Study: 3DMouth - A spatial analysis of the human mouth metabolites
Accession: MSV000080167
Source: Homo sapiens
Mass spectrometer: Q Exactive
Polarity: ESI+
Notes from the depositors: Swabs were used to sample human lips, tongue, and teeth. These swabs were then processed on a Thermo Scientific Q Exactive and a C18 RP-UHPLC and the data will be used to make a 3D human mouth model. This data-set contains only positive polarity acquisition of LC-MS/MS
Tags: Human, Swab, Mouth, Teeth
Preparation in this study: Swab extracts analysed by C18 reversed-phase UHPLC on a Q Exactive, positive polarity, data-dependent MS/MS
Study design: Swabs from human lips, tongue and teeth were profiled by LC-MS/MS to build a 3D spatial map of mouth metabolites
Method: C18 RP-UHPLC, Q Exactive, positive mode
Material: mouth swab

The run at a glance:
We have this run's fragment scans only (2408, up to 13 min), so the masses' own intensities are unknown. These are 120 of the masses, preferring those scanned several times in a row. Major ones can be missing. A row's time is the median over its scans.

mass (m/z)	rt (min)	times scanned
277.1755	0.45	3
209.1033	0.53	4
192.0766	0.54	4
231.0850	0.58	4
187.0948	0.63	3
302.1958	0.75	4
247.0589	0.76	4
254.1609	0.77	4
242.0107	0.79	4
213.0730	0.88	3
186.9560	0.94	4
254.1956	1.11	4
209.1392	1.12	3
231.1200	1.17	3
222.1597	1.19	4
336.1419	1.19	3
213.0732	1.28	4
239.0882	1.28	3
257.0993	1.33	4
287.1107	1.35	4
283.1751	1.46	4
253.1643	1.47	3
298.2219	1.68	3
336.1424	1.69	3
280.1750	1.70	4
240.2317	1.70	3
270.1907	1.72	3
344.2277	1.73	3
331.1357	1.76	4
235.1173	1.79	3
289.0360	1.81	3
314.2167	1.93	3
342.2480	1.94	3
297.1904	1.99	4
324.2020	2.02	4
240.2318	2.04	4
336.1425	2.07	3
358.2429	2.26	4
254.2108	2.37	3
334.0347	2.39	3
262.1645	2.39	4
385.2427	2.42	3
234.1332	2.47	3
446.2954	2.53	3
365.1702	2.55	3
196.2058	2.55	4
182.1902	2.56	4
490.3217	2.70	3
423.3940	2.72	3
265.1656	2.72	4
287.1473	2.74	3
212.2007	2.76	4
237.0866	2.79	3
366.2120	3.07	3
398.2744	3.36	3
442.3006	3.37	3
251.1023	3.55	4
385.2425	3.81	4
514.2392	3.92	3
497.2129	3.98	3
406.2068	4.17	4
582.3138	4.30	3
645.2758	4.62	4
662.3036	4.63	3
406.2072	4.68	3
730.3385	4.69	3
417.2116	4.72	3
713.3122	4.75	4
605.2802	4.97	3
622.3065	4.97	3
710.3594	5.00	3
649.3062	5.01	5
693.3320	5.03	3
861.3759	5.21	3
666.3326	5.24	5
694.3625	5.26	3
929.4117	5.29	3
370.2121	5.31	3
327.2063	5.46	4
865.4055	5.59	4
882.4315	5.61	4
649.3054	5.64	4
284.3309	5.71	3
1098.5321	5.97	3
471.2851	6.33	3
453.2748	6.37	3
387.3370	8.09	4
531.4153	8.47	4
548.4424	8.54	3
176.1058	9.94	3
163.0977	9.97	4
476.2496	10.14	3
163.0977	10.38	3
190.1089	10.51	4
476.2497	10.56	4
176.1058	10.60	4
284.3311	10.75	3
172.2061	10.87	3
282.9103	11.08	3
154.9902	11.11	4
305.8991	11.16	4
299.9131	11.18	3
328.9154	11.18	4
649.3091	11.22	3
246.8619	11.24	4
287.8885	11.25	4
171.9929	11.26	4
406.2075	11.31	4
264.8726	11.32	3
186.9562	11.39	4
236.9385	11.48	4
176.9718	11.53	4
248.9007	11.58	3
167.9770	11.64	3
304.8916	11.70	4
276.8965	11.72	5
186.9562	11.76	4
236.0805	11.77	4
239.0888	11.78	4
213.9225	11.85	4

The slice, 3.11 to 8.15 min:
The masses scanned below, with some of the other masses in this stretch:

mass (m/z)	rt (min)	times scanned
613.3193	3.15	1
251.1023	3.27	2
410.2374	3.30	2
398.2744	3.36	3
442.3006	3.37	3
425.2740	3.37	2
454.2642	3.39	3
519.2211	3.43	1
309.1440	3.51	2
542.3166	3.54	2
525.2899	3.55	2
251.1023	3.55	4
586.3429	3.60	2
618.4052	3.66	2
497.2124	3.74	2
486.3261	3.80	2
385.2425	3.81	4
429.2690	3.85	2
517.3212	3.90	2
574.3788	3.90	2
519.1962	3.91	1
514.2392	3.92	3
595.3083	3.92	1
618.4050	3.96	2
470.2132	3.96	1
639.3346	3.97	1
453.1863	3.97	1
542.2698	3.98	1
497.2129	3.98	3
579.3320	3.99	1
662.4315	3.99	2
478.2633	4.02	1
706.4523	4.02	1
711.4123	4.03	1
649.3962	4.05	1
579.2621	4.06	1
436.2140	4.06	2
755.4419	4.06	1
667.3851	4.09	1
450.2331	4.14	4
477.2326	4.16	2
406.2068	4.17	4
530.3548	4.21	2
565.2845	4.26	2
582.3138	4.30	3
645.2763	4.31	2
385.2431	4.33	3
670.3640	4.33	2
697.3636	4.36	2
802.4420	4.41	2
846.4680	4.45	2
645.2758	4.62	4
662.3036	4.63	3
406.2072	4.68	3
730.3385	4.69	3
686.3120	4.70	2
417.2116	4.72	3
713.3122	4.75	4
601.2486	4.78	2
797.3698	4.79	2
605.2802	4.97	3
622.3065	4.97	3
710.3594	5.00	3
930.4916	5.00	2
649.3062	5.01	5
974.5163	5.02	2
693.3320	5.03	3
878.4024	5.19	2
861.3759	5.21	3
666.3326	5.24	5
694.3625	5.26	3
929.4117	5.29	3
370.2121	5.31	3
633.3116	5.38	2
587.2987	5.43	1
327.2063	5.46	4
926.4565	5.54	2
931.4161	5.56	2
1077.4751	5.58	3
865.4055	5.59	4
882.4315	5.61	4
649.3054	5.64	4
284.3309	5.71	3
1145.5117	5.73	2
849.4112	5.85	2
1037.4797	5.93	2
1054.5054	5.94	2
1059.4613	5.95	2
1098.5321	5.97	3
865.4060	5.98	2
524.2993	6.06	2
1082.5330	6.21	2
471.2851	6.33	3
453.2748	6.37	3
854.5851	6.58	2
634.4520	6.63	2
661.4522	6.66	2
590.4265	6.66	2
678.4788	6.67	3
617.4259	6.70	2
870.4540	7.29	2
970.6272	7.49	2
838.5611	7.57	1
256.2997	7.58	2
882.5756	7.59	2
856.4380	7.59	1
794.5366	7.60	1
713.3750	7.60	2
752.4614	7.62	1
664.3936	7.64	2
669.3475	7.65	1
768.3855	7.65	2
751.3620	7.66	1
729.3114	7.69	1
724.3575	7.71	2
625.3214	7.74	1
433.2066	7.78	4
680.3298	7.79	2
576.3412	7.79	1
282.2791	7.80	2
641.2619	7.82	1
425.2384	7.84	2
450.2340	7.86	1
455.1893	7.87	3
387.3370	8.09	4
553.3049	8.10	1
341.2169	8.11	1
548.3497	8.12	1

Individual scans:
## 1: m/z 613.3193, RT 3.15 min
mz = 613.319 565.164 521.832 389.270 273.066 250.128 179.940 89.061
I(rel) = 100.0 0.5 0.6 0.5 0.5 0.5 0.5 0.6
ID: Best ion formula, uncertain: C26H54KO13+. This ion alone may not settle the call.

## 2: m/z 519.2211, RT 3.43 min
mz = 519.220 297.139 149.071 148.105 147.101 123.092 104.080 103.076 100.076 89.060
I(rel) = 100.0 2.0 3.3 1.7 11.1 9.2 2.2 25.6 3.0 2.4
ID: Ion C22H40KO11+, likely [M+K]+ of C22H40O11; structure open. This ion alone may not settle the call. Estimated probability 0.82.
Fragment ions: 89.060 = C4H9O2+; 103.076 = C5H11O2+; 147.101 = C7H15O3+; 519.220 = C22H40KO11+ (precursor)

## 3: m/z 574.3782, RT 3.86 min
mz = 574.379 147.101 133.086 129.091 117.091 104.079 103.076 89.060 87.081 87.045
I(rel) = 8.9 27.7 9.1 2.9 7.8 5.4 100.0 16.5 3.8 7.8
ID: [M+NH4]+ of C26H52O12; best candidate, uncertain: C=CCOCCOCCOCCOCCOCCOCCOCCOCCOCCOCCOCCOC. Estimated probability 0.50. Class: Organooxygen compounds.
Candidates for C26H52O12 [M+NH4]+, with the chance of each: C=CCOCCOCCOCCOCCOCCOCCOCCOCCOCCOCCOCCOC (50%); COCCOCCOCCOCCOCCOCCOCCOCCOCCOCCOC1CCCCO1 (6%); COCCOCCOCCOCCOCCOCCOCCOCCOCCOCCC(=O)OC(C)(C)C (5%); other (39%)
Fragment ions: 87.045 = C4H7O2+; 89.060 = C4H9O2+; 103.076 = C5H11O2+; 117.091 = C6H13O2+; 147.101 = C7H15O3+; 574.379 = C26H56NO12+ (precursor)

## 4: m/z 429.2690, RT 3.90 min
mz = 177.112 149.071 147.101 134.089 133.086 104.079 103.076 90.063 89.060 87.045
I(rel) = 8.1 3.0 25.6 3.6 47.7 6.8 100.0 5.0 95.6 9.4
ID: [M+H]+ of C19H40O10, probably nonaethylene glycol monomethyl ether, COCCOCCOCCOCCOCCOCCOCCOCCOCCO. Estimated probability 0.76. Class: Organooxygen compounds.
Candidates for C19H40O10 [M+H]+, with the chance of each: nonaethylene glycol monomethyl ether, COCCOCCOCCOCCOCCOCCOCCOCCOCCO (76%); other (24%)
Fragment ions: 87.045 = C4H7O2+; 89.060 = C4H9O2+; 103.076 = C5H11O2+ (*CCOCCOC); 147.101 = C7H15O3+ (*CCOCCOCCOC); 177.112 = C8H17O4+

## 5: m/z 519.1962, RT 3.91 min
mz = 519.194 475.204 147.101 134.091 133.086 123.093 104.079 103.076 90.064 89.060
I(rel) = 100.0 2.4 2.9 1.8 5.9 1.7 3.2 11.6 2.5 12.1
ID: Mass differences fit CO2 to 475.204. Small ions: 123.093 C7H11N2+, 89.060 C4H9O2+. Possible markers: 89.060 (polyethylene glycol unit).

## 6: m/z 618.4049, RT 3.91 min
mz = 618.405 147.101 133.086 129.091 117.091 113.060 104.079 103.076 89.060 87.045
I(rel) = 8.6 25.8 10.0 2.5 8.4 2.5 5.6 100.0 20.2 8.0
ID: [M+NH4]+ of C28H56O13; best candidate, uncertain: C=CCOCCOCCOCCOCCOCCOCCOCCOCCOCCOCCOCCOCCOC. Estimated probability 0.57. Class: Organooxygen compounds.
Candidates for C28H56O13 [M+NH4]+, with the chance of each: C=CCOCCOCCOCCOCCOCCOCCOCCOCCOCCOCCOCCOCCOC (57%); COCCOCCOCCOCCOCCOCCOCCOCCOCCOCCOCCOC1CCCCO1 (5%); C=COCCCOCCOCCOCCOCCOCCOCCOCCOCCOCCOCCOCCOC (3%); other (35%)
Fragment ions: 87.045 = C4H7O2+; 89.060 = C4H9O2+; 103.076 = C5H11O2+; 117.091 = C6H13O2+; 147.101 = C7H15O3+; 618.405 = C28H60NO13+ (precursor)

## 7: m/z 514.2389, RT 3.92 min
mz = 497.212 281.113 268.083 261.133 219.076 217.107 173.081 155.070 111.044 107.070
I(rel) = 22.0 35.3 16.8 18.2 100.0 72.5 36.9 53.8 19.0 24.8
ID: Best ion formula, uncertain: C23H36N3O10+. Estimated probability 0.53.
Fragment ions: 107.070 = C4H11O3+; 111.044 = C6H7O2+; 217.107 = C10H17O5+; 219.076 = C11H11N2O3+; 261.133 = C12H21O6+; 268.083 = C12H14NO6+; 281.113 = C13H17N2O5+; 497.212 = C23H33N2O10+ (loss of NH3)

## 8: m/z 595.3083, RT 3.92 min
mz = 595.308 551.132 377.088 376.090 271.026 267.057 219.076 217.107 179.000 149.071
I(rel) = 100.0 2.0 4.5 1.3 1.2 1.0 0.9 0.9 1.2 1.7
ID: Appears at about the same time as scan 3, and the two masses fit one molecule, C26H52O12, as [M+NH4]+ there and [M+K]+ here. That would make the ion C26H52KO12+.

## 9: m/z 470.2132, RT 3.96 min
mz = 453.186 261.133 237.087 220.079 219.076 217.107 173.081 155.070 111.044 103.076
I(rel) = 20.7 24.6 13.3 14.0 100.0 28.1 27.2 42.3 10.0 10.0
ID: Mass differences fit NH3 to 453.186. Formula candidates: C21H32N3O9+ 0.56; C25H32N3O4S+ 0.20. Assuming C21H32N3O9+: assigned ions: 453.186 C21H29N2O9+, 261.133 C12H21O6+, 237.087 C11H13N2O4+, 219.076 C11H11N2O3+, 217.107 C10H17O5+, 111.044 C6H7O2+, 103.076 C5H11O2+.

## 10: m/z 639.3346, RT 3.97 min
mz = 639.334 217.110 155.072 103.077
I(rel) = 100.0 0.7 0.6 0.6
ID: Appears at about the same time as scan 6, and the two masses fit one molecule, C28H56O13, as [M+NH4]+ there and [M+K]+ here. So this ion is probably C28H56KO13+.
Fragment ions: 103.077 = C5H11O2+; 217.110 = C10H17O5+; 639.334 = C28H56KO13+ (precursor)

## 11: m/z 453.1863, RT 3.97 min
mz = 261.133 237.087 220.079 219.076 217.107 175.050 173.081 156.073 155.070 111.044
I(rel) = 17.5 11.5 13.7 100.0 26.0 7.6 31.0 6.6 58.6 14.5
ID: Formula candidates: C21H29N2O9+ 0.38; C25H29N2O4S+ 0.14.

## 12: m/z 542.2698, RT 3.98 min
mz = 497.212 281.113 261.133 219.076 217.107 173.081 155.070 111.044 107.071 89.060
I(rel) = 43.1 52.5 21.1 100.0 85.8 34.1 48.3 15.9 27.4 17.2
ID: Mass differences fit C2H7N to 497.212. Small ions: 89.060 C4H9O2+. Possible markers: 89.060 (polyethylene glycol unit).

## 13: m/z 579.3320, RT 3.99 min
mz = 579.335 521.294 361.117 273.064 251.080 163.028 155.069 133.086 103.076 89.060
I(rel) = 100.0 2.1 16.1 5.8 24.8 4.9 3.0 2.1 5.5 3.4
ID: Best ion formula, uncertain: C26H52NaO12+.

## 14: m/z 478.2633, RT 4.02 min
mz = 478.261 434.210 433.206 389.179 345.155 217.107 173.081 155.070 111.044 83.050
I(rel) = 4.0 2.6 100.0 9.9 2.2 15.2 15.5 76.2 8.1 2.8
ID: Mass differences fit C2H7N to 433.206. Formula candidates: C26H40NO5S+ 0.29; C22H40NO10+ 0.24.

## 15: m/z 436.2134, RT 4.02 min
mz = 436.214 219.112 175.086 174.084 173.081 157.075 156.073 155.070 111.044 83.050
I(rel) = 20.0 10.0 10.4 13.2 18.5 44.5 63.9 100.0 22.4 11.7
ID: Likely magnesium adduct ion: MgC16H34N3O9+. Estimated probability 0.76.

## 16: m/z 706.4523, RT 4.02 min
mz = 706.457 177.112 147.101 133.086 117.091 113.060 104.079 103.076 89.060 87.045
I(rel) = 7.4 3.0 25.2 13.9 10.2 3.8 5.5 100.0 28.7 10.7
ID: Best ion formula, uncertain: C32H68NO15+. Estimated probability 0.78.
Fragment ions: 87.045 = C4H7O2+; 89.060 = C4H9O2+; 103.076 = C5H11O2+; 117.091 = C6H13O2+; 147.101 = C7H15O3+; 706.457 = C32H68NO15+ (precursor)

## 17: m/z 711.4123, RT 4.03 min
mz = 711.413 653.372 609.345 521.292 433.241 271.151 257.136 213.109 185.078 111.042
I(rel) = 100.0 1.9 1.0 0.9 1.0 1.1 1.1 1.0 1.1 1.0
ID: Best ion formula, uncertain: C32H64NaO15+. Estimated probability 0.65.
Candidates for C32H64O15 [M+Na]+, with the chance of each: C=CCOCCOCCOCCOCCOCCOCCOCCOCCOCCOCCOCCOCCOCCOCCOC (23%); other (77%)
Fragment ions: 111.042 = C4H8NaO2+; 185.078 = C7H14NaO4+; 213.109 = C9H18NaO4+; 433.241 = C19H38NaO9+; 521.292 = C23H46NaO11+ (loss of C9H18O4); 711.413 = C32H64NaO15+ (precursor)

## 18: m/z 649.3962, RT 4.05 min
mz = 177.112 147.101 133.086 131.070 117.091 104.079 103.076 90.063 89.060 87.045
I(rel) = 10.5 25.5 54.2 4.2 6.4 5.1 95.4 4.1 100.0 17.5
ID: [M+H]+ of C29H60O15; best candidate, uncertain: COCCOCCOCCOCCOCCOCCOCCOCCOCCOCCOCCOCCOCCOCCO. Estimated probability 0.56.
Candidates for C29H60O15 [M+H]+, with the chance of each: COCCOCCOCCOCCOCCOCCOCCOCCOCCOCCOCCOCCOCCOCCO (56%); other (44%)
Fragment ions: 87.045 = C4H7O2+; 89.060 = C4H9O2+; 103.076 = C5H11O2+; 117.091 = C6H13O2+; 131.070 = C6H11O3+; 147.101 = C7H15O3+; 177.112 = C8H17O4+

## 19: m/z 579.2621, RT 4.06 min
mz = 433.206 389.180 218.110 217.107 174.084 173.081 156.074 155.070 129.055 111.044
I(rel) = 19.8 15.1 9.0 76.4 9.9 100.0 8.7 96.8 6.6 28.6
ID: Ion C26H43O14+, likely [M+H]+ of C26H42O14; structure open. Estimated probability 0.72.
Candidates for C26H42O14 [M+H]+, with the chance of each: O=C(O)CCCCC(=O)OCCOCCOC(=O)CCCCC(=O)OCCOCCOC(=O)CCCCC(=O)O (in silico) (18%); other (82%)
Fragment ions: 111.044 = C6H7O2+; 129.055 = C6H9O3+; 217.107 = C10H17O5+; 389.180 = C18H29O9+ (loss of C8H14O5); 433.206 = C20H33O10+ (loss of C6H10O4)

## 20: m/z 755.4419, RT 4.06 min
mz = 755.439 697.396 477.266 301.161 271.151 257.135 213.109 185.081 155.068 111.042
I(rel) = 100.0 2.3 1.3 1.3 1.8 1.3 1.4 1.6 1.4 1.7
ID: Best ion formula, uncertain: C34H68NaO16+. Estimated probability 0.71.
Fragment ions: 111.042 = C4H8NaO2+; 185.081 = C9H13O4+; 213.109 = C9H18NaO4+; 477.266 = C21H42NaO10+; 755.439 = C34H68NaO16+ (precursor)

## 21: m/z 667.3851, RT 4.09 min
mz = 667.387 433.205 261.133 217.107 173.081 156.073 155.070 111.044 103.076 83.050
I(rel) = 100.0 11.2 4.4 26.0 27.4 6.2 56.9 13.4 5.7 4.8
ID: Best ion formula, uncertain: C30H60NaO14+. This scan alone may not settle the call. Estimated probability 0.73.
Candidates for C30H60O14 [M+Na]+, with the chance of each: C=CCOCCOCCOCCOCCOCCOCCOCCOCCOCCOCCOCCOCCOCCOC (21%); other (79%)
Fragment ions: 83.050 = C5H7O+; 103.076 = C5H11O2+; 111.044 = C6H7O2+; 433.205 = C18H34NaO10+; 667.387 = C30H60NaO14+ (precursor)

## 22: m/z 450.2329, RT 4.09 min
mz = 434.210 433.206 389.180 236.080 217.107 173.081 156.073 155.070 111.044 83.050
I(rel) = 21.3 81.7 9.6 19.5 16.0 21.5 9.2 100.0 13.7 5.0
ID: [M+NH4]+ of C20H32O10, probably 1,4,7,14,17,20-hexaoxacyclohexacosane-8,13,21,26-tetrone, O=C1CCCCC(=O)OCCOCCOC(=O)CCCCC(=O)OCCOCCO1. Estimated probability 0.74. Class: Carboxylic acids and derivatives.
Candidates for C20H32O10 [M+NH4]+, with the chance of each: 1,4,7,14,17,20-hexaoxacyclohexacosane-8,13,21,26-tetrone, O=C1CCCCC(=O)OCCOCCOC(=O)CCCCC(=O)OCCOCCO1 (74%); other (26%)
Fragment ions: 83.050 = C5H7O+; 111.044 = C6H7O2+; 217.107 = C10H17O5+; 389.180 = C18H29O9+ (loss of C2H7NO); 433.206 = C20H33O10+ (loss of NH3)

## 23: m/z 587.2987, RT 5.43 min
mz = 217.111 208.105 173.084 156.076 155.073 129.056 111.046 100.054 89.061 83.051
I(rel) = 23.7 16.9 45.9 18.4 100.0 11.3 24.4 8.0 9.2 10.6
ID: Small ions: 111.046 C6H7O2+, 89.061 C4H9O2+.

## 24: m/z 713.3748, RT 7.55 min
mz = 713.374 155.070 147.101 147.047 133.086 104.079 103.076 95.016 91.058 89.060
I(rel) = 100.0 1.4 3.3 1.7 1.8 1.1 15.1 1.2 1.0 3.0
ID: Small ions: 89.060 C4H9O2+. Possible markers: 89.060 (polyethylene glycol unit).

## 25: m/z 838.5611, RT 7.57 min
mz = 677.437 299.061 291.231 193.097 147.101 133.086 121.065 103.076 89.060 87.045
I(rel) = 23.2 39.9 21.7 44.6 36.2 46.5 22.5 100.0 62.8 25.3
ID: Best ion formula, uncertain: C42H80NO15+. This scan alone may not settle the call. Estimated probability 0.70.
Fragment ions: 87.045 = C4H7O2+; 89.060 = C4H9O2+; 103.076 = C5H11O2+; 121.065 = C8H9O+; 147.101 = C7H15O3+; 291.231 = C19H31O2+; 299.061 = C9H15O11+; 677.437 = C31H65O15+ (loss of C11H15N)

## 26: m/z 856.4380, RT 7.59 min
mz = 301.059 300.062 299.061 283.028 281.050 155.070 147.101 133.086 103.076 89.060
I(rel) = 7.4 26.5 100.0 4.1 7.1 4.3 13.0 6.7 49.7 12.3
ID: Reads as siloxane background ion. Estimated probability 0.95.

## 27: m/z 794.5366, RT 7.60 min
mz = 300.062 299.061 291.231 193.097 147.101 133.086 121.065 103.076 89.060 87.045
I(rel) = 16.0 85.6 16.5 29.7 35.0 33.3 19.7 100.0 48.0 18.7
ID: Small ions: 89.060 C4H9O2+, 87.045 C4H7O2+. Possible markers: 89.060 (polyethylene glycol unit).

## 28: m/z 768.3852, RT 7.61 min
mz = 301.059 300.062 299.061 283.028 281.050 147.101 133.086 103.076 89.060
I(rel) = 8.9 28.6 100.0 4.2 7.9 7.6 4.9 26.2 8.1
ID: Reads as siloxane background ion. Estimated probability 0.95.

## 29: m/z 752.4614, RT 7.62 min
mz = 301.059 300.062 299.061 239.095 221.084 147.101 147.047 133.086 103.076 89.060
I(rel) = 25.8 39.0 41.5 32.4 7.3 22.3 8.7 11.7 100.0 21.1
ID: Small ions: 89.060 C4H9O2+. Possible markers: 89.060 (polyethylene glycol unit).

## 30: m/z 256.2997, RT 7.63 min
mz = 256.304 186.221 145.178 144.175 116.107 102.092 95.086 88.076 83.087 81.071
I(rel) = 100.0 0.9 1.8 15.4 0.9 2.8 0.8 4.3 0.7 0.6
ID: Small ions: 144.175 C9H22N+. Formula candidates: C17H38N+ 0.43.

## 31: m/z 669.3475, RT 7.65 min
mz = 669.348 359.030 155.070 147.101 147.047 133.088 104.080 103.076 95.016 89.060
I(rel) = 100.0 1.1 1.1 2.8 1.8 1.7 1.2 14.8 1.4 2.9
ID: Best ion formula, uncertain: C29H58KO14+. Estimated probability 0.66.
Candidates for C29H58O14 [M+K]+, with the chance of each: COCCOCCOCCOCCOCCOCCOCCOCCOCCOCCOCCOCC(=O)OC(C)(C)C (7%); C=COCCOCCOCCOCCOCCOCCOCCOCCOCCOCCOCCOCCOCCOC (7%); COCCOCCOCCOCCOCCOCCOCCOCCOCCOCCOCCOCCOC(=O)C(C)C (3%); other (83%)
Fragment ions: 89.060 = C4H9O2+; 103.076 = C5H11O2+; 147.101 = C7H15O3+; 669.348 = C29H58KO14+ (precursor)

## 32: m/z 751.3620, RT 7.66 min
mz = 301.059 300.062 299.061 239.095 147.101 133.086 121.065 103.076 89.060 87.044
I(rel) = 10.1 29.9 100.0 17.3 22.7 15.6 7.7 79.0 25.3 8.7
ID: Small ions: 89.060 C4H9O2+, 87.044 C4H7O2+. Possible markers: 89.060 (polyethylene glycol unit).

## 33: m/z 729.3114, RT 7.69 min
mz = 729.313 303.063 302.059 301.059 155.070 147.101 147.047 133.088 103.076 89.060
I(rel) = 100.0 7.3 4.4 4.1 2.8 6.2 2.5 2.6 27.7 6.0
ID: Small ions: 89.060 C4H9O2+. Possible markers: 89.060 (polyethylene glycol unit).

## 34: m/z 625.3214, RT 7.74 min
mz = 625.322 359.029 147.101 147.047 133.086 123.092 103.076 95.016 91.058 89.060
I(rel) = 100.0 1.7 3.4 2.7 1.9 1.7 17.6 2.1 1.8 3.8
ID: Small ions: 89.060 C4H9O2+. Possible markers: 89.060 (polyethylene glycol unit).

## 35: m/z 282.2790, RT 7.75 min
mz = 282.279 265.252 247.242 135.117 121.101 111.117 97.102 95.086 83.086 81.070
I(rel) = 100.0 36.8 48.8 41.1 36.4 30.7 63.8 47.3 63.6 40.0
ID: A weak lead: FA 18:1 amide, C18H35NO, [M+H]+. Estimated probability 0.52.
Fragment ions: 81.070 = C6H9+; 83.086 = C6H11+ (loss of C12H25NO); 95.086 = C7H11+ (loss of C11H25NO); 97.102 = C7H13+ (loss of C11H23NO); 111.117 = C8H15+ (loss of C10H21NO); 121.101 = C9H13+; 135.117 = C10H15+; 247.242 = C18H31+ (loss of H2O + NH3); 265.252 = C18H33O+ (loss of NH3); 282.279 = C18H36NO+ (precursor)

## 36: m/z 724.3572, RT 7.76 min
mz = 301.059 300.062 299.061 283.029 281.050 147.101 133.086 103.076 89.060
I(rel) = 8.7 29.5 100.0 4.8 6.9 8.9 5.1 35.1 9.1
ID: Reads as siloxane background ion. Estimated probability 0.95.

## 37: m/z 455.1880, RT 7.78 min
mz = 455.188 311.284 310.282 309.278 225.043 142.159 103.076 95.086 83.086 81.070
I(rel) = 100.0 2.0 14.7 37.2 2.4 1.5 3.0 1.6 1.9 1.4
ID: Composition C20H32NaO10+; not identified further. This ion alone may not settle the call.

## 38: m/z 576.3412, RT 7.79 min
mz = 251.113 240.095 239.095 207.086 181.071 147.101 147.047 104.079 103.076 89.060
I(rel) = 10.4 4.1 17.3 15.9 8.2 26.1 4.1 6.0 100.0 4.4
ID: Formula candidates: C25H54NO11S+ 0.36; C28H50NO11+ 0.09.

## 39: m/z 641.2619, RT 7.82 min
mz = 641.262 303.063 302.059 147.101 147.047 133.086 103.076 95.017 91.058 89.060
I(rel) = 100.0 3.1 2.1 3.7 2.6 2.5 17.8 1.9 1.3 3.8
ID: Small ions: 89.060 C4H9O2+. Possible markers: 89.060 (polyethylene glycol unit).

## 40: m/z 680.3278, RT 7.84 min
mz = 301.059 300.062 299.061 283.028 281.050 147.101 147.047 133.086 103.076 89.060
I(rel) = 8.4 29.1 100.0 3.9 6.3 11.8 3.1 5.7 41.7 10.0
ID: Reads as siloxane background ion. Estimated probability 0.95.

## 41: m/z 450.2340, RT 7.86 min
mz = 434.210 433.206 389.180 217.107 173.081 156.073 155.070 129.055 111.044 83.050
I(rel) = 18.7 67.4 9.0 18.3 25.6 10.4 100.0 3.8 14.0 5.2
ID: [M+NH4]+ of C20H32O10, probably 1,4,7,14,17,20-hexaoxacyclohexacosane-8,13,21,26-tetrone, O=C1CCCCC(=O)OCCOCCOC(=O)CCCCC(=O)OCCOCCO1. Estimated probability 0.74. Class: Carboxylic acids and derivatives.
Candidates for C20H32O10 [M+NH4]+, with the chance of each: 1,4,7,14,17,20-hexaoxacyclohexacosane-8,13,21,26-tetrone, O=C1CCCCC(=O)OCCOCCOC(=O)CCCCC(=O)OCCOCCO1 (74%); other (26%)
Fragment ions: 83.050 = C5H7O+; 111.044 = C6H7O2+; 217.107 = C10H17O5+; 389.180 = C18H29O9+ (loss of C2H7NO); 433.206 = C20H33O10+ (loss of NH3)

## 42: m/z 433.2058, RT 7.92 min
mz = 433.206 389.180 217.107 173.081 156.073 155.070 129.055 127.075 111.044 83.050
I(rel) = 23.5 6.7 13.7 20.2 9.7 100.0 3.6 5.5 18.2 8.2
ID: [M+H]+ of C20H32O10; best candidate, uncertain: 1,4,7,14,17,20-hexaoxacyclohexacosane-8,13,21,26-tetrone, O=C1CCCCC(=O)OCCOCCOC(=O)CCCCC(=O)OCCOCCO1. Estimated probability 0.67. Class: Carboxylic acids and derivatives.
Candidates for C20H32O10 [M+H]+, with the chance of each: 1,4,7,14,17,20-hexaoxacyclohexacosane-8,13,21,26-tetrone, O=C1CCCCC(=O)OCCOCCOC(=O)CCCCC(=O)OCCOCCO1 (67%); other (33%)
Fragment ions: 83.050 = C5H7O+; 111.044 = C6H7O2+; 127.075 = C7H11O2+; 217.107 = C10H17O5+; 389.180 = C18H29O9+ (loss of C2H4O); 433.206 = C20H33O10+ (precursor)

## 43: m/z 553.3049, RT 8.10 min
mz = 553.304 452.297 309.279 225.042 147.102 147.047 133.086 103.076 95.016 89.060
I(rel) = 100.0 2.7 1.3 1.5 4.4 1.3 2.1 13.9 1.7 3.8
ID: Small ions: 89.060 C4H9O2+. Possible markers: 89.060 (polyethylene glycol unit).

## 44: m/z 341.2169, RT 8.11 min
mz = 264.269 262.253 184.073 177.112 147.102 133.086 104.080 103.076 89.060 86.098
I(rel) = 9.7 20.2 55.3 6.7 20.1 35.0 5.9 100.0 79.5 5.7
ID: Small ions: 89.060 C4H9O2+, 86.098 C5H12N+. Possible markers: 89.060 (polyethylene glycol unit).

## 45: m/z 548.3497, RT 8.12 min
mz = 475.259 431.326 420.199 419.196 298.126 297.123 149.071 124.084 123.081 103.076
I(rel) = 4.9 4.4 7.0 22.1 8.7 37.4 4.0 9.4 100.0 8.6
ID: Best ion formula, uncertain: C33H46N3O4+. Estimated probability 0.50.
Fragment ions: 103.076 = C5H11O2+; 123.081 = C8H11O+; 297.123 = C17H17N2O3+; 419.196 = C25H27N2O4+ (loss of C8H19N); 475.259 = C29H35N2O4+ (loss of C4H11N)

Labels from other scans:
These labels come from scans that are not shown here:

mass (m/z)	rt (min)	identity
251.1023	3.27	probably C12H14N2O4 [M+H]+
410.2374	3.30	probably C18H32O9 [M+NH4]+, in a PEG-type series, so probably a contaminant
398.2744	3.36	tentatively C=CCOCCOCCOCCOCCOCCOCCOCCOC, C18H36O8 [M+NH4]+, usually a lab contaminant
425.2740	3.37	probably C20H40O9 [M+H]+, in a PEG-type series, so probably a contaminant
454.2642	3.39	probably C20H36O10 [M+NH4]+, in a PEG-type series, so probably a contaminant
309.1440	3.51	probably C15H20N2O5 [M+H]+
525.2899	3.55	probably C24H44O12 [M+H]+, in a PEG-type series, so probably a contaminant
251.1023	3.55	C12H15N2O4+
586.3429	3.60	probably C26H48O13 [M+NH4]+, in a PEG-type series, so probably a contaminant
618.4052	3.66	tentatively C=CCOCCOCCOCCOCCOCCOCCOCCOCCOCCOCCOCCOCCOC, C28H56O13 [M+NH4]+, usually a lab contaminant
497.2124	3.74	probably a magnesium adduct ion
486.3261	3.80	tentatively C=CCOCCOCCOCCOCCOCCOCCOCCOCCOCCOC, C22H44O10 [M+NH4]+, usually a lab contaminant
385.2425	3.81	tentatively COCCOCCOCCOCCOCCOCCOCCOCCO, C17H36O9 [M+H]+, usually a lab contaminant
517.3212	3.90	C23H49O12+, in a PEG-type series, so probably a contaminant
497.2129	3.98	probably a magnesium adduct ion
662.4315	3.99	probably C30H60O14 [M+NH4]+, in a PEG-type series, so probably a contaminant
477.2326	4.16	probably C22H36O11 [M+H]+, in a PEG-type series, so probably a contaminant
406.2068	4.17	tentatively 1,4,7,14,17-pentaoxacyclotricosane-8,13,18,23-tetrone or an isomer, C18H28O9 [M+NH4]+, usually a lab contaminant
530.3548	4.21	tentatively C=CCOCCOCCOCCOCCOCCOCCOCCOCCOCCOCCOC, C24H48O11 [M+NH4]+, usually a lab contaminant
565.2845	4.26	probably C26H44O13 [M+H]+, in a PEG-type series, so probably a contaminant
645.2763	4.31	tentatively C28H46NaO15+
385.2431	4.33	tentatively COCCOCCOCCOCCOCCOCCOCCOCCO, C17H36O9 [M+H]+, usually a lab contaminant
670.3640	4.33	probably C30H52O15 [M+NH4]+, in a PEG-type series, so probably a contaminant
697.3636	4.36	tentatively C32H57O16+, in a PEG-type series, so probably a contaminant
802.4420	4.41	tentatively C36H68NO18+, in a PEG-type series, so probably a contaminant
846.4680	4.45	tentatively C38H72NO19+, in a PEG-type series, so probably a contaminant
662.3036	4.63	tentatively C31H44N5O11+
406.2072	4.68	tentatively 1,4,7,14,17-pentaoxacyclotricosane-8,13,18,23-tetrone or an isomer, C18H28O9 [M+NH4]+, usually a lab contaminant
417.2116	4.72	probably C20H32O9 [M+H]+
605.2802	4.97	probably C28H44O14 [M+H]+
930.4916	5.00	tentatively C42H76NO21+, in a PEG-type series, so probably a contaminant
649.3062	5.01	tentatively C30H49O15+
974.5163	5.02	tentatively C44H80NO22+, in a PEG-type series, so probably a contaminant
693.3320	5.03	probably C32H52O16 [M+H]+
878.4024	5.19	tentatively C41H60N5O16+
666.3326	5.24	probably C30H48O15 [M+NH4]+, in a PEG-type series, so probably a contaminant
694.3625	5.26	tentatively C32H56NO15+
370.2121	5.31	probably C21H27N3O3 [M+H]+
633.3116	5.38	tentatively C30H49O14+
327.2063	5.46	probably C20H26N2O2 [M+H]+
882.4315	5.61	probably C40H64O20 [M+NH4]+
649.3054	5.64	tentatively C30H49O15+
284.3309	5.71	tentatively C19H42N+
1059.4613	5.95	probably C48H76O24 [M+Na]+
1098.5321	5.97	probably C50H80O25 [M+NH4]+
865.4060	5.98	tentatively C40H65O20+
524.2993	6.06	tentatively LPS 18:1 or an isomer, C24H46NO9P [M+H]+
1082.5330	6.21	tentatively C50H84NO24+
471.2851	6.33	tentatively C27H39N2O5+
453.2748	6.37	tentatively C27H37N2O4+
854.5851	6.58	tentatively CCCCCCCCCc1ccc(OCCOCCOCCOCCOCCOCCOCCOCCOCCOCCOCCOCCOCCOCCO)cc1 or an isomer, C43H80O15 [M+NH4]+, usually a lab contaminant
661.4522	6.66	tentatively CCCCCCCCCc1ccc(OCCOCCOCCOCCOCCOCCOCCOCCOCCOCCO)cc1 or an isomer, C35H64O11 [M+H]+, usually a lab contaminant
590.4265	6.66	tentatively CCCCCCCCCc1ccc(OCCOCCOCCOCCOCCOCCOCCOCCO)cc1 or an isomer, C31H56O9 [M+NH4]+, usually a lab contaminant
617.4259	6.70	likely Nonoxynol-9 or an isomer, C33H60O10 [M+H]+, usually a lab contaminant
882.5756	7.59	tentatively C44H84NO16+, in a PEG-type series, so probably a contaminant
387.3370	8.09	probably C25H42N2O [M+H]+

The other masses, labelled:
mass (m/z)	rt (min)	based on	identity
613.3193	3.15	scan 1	tentatively C26H54KO13+
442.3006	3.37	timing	probably [M+NH4]+ of the molecule that gives 425.2740 (C20H40O9), in a PEG-type series, so probably a contaminant
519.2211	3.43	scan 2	probably C22H40O11 [M+K]+
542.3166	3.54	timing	probably [M+NH4]+ of the molecule that gives 525.2899 (C24H44O12), in a PEG-type series, so probably a contaminant
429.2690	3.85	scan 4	likely nonaethylene glycol monomethyl ether, C19H40O10 [M+H]+, usually a lab contaminant
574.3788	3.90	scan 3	tentatively C=CCOCCOCCOCCOCCOCCOCCOCCOCCOCCOCCOCCOC, C26H52O12 [M+NH4]+, usually a lab contaminant
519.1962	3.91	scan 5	unassigned
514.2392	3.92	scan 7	tentatively C23H36N3O10+
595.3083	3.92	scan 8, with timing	probably [M+K]+ of the molecule that gives 574.3788 (tentatively C=CCOCCOCCOCCOCCOCCOCCOCCOCCOCCOCCOCCOC), usually a lab contaminant
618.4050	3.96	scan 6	tentatively C=CCOCCOCCOCCOCCOCCOCCOCCOCCOCCOCCOCCOCCOC, C28H56O13 [M+NH4]+, usually a lab contaminant
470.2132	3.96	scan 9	unassigned
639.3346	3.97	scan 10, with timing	probably [M+K]+ of the molecule that gives 618.4050 (tentatively C=CCOCCOCCOCCOCCOCCOCCOCCOCCOCCOCCOCCOCCOC), usually a lab contaminant
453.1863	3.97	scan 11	unassigned
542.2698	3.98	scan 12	unassigned
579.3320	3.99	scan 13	tentatively C26H52NaO12+
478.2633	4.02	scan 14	unassigned
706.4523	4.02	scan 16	tentatively C32H68NO15+, in a PEG-type series, so probably a contaminant
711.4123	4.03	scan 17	tentatively C32H64NaO15+
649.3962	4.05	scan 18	tentatively COCCOCCOCCOCCOCCOCCOCCOCCOCCOCCOCCOCCOCCOCCO, C29H60O15 [M+H]+, usually a lab contaminant
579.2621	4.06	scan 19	probably C26H42O14 [M+H]+
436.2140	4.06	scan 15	probably a magnesium adduct ion
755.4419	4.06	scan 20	tentatively C34H68NaO16+
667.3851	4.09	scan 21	tentatively C30H60NaO14+
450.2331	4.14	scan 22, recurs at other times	likely 1,4,7,14,17,20-hexaoxacyclohexacosane-8,13,21,26-tetrone, C20H32O10 [M+NH4]+, usually a lab contaminant (perhaps background, or a peak's tail)
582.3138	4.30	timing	probably [M+NH4]+ of the molecule that gives 565.2845 (C26H44O13), in a PEG-type series, so probably a contaminant
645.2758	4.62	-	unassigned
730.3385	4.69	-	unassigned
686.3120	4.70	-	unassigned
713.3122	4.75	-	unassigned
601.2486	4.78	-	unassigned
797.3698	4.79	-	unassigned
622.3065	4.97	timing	probably [M+NH4]+ of the molecule that gives 605.2802 (C28H44O14)
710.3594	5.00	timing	probably [M+NH4]+ of the molecule that gives 693.3320 (C32H52O16)
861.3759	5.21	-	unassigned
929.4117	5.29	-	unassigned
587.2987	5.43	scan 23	unassigned
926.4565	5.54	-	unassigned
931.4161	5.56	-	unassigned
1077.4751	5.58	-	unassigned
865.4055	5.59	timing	probably [M+H]+ of the molecule that gives 882.4315 (C40H64O20)
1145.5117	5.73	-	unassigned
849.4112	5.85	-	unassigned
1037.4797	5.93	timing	probably [M+H]+ of the molecule that gives 1059.4613 (C48H76O24)
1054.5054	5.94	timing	probably [M+NH4]+ of the molecule that gives 1059.4613 (C48H76O24)
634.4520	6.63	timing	probably [M+NH4]+ of the molecule that gives 617.4259 (likely Nonoxynol-9 or an isomer), usually a lab contaminant
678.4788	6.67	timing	probably [M+NH4]+ of the molecule that gives 661.4522 (C35H64O11), usually a lab contaminant
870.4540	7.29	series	probably a PEG-type polymer or detergent, one of a series with steps of C2H4O
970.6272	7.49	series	probably a PEG-type polymer or detergent, one of a series with steps of C2H4O
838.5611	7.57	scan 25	tentatively C42H80NO15+
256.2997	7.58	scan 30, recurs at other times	unassigned (perhaps background, or a peak's tail)
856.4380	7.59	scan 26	probably a siloxane background ion, in a PEG-type series, so probably a contaminant
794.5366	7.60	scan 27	unassigned
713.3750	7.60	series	probably a PEG-type polymer or detergent, one of a series with steps of C2H4O
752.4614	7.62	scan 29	unassigned
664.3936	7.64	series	probably a PEG-type polymer or detergent, one of a series with steps of C2H4O
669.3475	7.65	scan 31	tentatively C29H58KO14+, in a PEG-type series, so probably a contaminant
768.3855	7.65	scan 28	probably a siloxane background ion, in a PEG-type series, so probably a contaminant
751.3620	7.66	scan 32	unassigned
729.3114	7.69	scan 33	unassigned
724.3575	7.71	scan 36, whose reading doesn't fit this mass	probably a PEG-type polymer or detergent, one of a series with steps of C2H4O
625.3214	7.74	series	probably a PEG-type polymer or detergent, one of a series with steps of C2H4O
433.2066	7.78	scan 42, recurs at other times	tentatively 1,4,7,14,17,20-hexaoxacyclohexacosane-8,13,21,26-tetrone, C20H32O10 [M+H]+, usually a lab contaminant (perhaps background, or a peak's tail)
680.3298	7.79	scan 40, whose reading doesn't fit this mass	probably a PEG-type polymer or detergent, one of a series with steps of C2H4O
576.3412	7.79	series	probably a PEG-type polymer or detergent, one of a series with steps of C2H4O
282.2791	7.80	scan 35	tentatively FA 18:1 amide, C18H35NO [M+H]+, usually a lab contaminant
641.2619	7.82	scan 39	unassigned
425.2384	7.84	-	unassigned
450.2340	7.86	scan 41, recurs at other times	likely 1,4,7,14,17,20-hexaoxacyclohexacosane-8,13,21,26-tetrone, C20H32O10 [M+NH4]+, usually a lab contaminant (perhaps background, or a peak's tail)
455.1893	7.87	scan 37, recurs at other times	probably C20H32NaO10+ (perhaps background, or a peak's tail)
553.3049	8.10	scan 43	unassigned
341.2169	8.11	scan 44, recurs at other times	unassigned (perhaps background, or a peak's tail)
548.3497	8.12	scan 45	tentatively C33H46N3O4+

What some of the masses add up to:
- At 3.37 min, 2 masses probably come from one molecule, C20H40O9, in a PEG-type series, so probably a contaminant: 425.2740 [M+H]+ and 442.3006 [M+NH4]+.
- At 3.55 min, 2 masses probably come from one molecule, C24H44O12, in a PEG-type series, so probably a contaminant: 525.2899 [M+H]+ and 542.3166 [M+NH4]+.
- At 3.90 min, 2 masses probably come from one molecule, tentatively C=CCOCCOCCOCCOCCOCCOCCOCCOCCOCCOCCOCCOC (C26H52O12), usually a lab contaminant: 574.3788 [M+NH4]+ and 595.3083 [M+K]+.
- At 3.96 min, 2 masses probably come from one molecule, tentatively C=CCOCCOCCOCCOCCOCCOCCOCCOCCOCCOCCOCCOCCOC (C28H56O13), usually a lab contaminant: 618.4050 [M+NH4]+ and 639.3346 [M+K]+.
- At 4.26 min, 2 masses probably come from one molecule, C26H44O13, in a PEG-type series, so probably a contaminant: 565.2845 [M+H]+ and 582.3138 [M+NH4]+.
- At 4.97 min, 2 masses probably come from one molecule, C28H44O14: 605.2802 [M+H]+ and 622.3065 [M+NH4]+.
- At 5.03 min, 2 masses probably come from one molecule, C32H52O16: 693.3320 [M+H]+ and 710.3594 [M+NH4]+.
- At 5.61 min, 2 masses probably come from one molecule, C40H64O20: 882.4315 [M+NH4]+ and 865.4055 [M+H]+.
- At 5.95 min, 3 masses probably come from one molecule, C48H76O24: 1059.4613 [M+Na]+, 1037.4797 [M+H]+ and 1054.5054 [M+NH4]+.
- At 6.66 min, 2 masses probably come from one molecule, tentatively CCCCCCCCCc1ccc(OCCOCCOCCOCCOCCOCCOCCOCCOCCOCCO)cc1 or an isomer (C35H64O11), usually a lab contaminant: 661.4522 [M+H]+ and 678.4788 [M+NH4]+.
- At 6.70 min, 2 masses probably come from one molecule, likely Nonoxynol-9 or an isomer (C33H60O10), usually a lab contaminant: 617.4259 [M+H]+ and 634.4520 [M+NH4]+.